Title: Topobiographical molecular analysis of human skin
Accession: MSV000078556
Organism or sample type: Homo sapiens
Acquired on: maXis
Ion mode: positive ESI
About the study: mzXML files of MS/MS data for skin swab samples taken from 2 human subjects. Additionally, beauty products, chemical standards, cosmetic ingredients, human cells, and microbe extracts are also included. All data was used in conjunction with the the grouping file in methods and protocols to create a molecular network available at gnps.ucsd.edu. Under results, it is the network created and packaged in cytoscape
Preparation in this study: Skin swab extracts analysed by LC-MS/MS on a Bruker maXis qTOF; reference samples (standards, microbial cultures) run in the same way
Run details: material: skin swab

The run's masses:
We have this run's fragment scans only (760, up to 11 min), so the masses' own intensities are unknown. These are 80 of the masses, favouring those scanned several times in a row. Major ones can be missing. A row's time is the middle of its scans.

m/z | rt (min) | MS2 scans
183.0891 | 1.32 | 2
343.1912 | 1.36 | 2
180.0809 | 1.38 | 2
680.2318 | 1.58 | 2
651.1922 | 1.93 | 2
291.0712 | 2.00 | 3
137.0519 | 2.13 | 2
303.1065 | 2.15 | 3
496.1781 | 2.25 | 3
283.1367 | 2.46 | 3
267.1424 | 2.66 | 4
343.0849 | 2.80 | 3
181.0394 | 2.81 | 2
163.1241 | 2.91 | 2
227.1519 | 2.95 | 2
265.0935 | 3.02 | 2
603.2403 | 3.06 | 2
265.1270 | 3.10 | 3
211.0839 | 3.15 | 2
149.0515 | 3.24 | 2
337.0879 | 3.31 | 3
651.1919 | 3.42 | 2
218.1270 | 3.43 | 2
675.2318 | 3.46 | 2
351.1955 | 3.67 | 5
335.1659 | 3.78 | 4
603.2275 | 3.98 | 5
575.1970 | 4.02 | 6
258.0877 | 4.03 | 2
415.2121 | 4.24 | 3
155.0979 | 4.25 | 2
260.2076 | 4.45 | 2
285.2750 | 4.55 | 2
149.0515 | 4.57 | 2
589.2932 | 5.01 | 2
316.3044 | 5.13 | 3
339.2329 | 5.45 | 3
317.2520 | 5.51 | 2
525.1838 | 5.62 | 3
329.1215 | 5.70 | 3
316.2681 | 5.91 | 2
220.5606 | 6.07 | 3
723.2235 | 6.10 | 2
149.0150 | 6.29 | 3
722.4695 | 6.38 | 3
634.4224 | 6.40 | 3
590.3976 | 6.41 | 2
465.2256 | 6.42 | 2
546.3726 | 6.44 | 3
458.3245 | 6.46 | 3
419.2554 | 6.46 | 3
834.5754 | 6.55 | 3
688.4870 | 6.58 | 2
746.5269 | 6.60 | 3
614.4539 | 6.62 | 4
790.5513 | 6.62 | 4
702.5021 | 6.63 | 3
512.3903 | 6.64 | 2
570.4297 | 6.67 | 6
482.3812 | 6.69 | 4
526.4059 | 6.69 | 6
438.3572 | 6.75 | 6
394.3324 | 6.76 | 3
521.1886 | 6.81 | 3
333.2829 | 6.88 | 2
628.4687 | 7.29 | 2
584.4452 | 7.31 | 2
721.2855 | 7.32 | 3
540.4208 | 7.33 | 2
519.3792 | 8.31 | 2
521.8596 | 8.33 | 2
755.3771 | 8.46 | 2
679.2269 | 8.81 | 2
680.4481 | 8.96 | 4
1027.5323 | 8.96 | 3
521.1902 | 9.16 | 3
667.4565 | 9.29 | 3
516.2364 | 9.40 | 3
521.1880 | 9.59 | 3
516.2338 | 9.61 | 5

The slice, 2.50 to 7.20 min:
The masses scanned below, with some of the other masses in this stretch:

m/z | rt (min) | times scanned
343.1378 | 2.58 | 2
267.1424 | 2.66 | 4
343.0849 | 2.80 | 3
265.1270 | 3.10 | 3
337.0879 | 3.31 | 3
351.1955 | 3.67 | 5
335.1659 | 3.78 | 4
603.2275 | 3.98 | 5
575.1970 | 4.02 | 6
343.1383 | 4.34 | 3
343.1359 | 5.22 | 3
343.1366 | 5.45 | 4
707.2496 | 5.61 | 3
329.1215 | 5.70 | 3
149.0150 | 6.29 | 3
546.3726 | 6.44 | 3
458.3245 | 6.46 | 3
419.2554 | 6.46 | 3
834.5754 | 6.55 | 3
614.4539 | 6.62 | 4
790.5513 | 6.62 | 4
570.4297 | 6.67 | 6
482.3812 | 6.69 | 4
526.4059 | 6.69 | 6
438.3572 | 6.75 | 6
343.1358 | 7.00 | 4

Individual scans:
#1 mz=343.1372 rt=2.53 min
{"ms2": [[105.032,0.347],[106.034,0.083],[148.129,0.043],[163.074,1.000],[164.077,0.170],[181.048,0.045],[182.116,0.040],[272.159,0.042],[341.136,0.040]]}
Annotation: Ion formula probably C17H19N4O4+. A better scan would help confirm this.
Fragment ions:
m/z 105.032 C7H5O+
m/z 163.074 C10H11O2+

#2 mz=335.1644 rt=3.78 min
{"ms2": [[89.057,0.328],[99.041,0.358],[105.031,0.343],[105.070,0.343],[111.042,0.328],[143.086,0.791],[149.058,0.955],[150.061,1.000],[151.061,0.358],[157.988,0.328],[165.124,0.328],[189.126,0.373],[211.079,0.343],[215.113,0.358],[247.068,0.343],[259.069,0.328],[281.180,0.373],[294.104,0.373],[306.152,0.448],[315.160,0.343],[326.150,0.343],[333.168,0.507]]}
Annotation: Ion formula probably C20H24NaO3+. Another ion of the same compound would help confirm this.

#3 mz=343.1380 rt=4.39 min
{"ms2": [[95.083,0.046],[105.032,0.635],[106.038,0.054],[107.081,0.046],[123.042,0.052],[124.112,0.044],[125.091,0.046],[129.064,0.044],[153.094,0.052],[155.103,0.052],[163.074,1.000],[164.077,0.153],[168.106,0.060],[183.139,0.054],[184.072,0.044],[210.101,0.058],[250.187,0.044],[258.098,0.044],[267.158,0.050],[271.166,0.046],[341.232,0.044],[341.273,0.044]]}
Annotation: Ion formula probably C16H23O8+. Another ion of the same compound would help confirm this.
Fragment ions:
m/z 105.032 C7H5O+
m/z 123.042 C7H7O2+
m/z 163.074 C10H11O2+

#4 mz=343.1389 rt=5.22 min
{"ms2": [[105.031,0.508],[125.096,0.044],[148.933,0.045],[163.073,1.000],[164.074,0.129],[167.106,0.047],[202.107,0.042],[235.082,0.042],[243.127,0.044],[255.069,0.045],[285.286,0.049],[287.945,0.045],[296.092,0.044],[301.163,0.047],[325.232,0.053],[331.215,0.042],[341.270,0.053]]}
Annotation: Ion formula probably C16H23O8+.
Fragment ions:
m/z 105.031 C7H5O+
m/z 125.096 C8H13O+
m/z 163.073 C10H11O2+
m/z 167.106 C10H15O2+
m/z 235.082 C9H15O7+
Possible structures for C16H22O8 [M+H]+ (probability):
O=C(OCCCOC1OC(CO)C(O)C(O)C1O)c1ccccc1 (in silico): 10%
not listed: 90%

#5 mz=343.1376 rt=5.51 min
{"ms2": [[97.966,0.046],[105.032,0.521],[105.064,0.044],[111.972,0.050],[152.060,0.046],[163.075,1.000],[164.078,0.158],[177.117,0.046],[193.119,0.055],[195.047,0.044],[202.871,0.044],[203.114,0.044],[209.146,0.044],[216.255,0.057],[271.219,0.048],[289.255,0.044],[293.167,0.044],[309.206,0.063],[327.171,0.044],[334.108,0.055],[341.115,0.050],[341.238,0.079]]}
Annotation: Ion formula probably C16H23O8+. Another ion of the same compound would help confirm this.
Fragment ions:
m/z 105.032 C7H5O+
m/z 163.075 C10H11O2+
m/z 193.119 C12H17O2+
m/z 195.047 C6H11O7+

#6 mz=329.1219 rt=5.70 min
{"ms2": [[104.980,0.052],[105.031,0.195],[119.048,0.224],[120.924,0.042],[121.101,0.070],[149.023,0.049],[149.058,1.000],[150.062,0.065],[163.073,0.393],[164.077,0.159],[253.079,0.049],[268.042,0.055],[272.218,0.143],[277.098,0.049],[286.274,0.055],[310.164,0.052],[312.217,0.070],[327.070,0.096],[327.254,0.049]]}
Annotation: Ion C16H17N4O4+, likely [M+H]+ of C16H16N4O4; structure open. A better scan would help confirm this.
Fragment ions:
m/z 119.048 C8H7O+
m/z 121.101 C9H13+
m/z 149.023 C8H5O3+
m/z 149.058 C9H9O2+

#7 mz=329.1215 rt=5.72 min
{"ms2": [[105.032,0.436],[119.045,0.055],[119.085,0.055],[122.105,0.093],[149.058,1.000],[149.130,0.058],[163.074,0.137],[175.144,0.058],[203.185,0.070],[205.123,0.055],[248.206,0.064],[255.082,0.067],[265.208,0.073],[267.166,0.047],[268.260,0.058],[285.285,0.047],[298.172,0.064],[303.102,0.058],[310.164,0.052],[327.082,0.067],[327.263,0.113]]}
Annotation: Ion C16H17N4O4+, likely [M+H]+ of C16H16N4O4; structure open. A better scan would help confirm this.
Fragment ions:
m/z 105.032 C7H5O+
m/z 119.045 C3H7N2O3+
m/z 119.085 C9H11+
m/z 149.058 C9H9O2+
m/z 163.074 C10H11O2+
m/z 205.123 C13H17O2+

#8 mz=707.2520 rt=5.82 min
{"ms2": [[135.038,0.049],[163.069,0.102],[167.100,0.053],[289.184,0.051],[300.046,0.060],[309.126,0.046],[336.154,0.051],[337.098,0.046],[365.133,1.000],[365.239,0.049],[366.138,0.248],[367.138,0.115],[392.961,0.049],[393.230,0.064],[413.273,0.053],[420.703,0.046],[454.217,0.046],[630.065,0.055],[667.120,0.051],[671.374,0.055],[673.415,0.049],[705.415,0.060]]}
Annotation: Ion formula probably C32H44NaO16+.
Fragment ions:
m/z 365.239 C23H34NaO2+

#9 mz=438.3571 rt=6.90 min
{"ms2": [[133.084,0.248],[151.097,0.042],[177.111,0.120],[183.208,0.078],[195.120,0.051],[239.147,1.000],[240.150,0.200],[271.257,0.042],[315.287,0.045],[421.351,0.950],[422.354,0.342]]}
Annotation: Ion formula probably C26H48NO4+. Another ion of the same compound would help confirm this.

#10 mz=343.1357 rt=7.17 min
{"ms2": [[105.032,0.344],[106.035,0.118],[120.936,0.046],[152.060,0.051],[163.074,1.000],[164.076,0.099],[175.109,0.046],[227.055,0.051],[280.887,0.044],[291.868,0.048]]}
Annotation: Ion formula probably C16H23O8+.
Fragment ions:
m/z 105.032 C7H5O+
m/z 163.074 C10H11O2+
m/z 175.109 C12H15O+
m/z 227.055 C10H11O6+
Possible structures for C16H22O8 [M+H]+ (probability):
O=C(OCCCOC1OC(CO)C(O)C(O)C1O)c1ccccc1 (in silico): 10%
not listed: 90%

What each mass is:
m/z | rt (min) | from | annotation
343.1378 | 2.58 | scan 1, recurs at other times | tentatively C17H19N4O4+ (perhaps background, or a peak's tail)
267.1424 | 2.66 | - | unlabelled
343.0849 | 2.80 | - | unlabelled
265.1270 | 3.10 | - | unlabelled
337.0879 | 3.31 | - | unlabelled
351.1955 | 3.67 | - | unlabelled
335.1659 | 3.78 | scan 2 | tentatively C20H24NaO3+
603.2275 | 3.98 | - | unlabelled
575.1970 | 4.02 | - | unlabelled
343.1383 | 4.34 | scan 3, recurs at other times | tentatively C16H23O8+ (perhaps background, or a peak's tail)
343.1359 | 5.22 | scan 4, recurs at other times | tentatively C16H23O8+ (perhaps background, or a peak's tail)
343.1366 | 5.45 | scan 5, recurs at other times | tentatively C16H23O8+ (perhaps background, or a peak's tail)
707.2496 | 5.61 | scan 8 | tentatively C32H44NaO16+
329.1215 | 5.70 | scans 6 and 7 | probably C16H16N4O4 [M+H]+
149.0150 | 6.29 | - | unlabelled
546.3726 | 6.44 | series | probably an ethoxylated polymer, one of a series 44.026 Da apart in neutral mass
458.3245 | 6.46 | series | probably an ethoxylated polymer, one of a series 44.026 Da apart in neutral mass
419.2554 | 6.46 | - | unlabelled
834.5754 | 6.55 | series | probably an ethoxylated polymer, one of a series 44.026 Da apart in neutral mass
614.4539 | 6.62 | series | probably an ethoxylated polymer, one of a series 44.026 Da apart in neutral mass
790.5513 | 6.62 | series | probably an ethoxylated polymer, one of a series 44.026 Da apart in neutral mass
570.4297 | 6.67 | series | probably an ethoxylated polymer, one of a series 44.026 Da apart in neutral mass
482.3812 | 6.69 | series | probably an ethoxylated polymer, one of a series 44.026 Da apart in neutral mass
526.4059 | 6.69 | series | probably an ethoxylated polymer, one of a series 44.026 Da apart in neutral mass
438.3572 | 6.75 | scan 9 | tentatively C26H48NO4+, in a PEG-type series, so probably a contaminant
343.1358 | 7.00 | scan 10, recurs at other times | tentatively C16H23O8+ (perhaps background, or a peak's tail)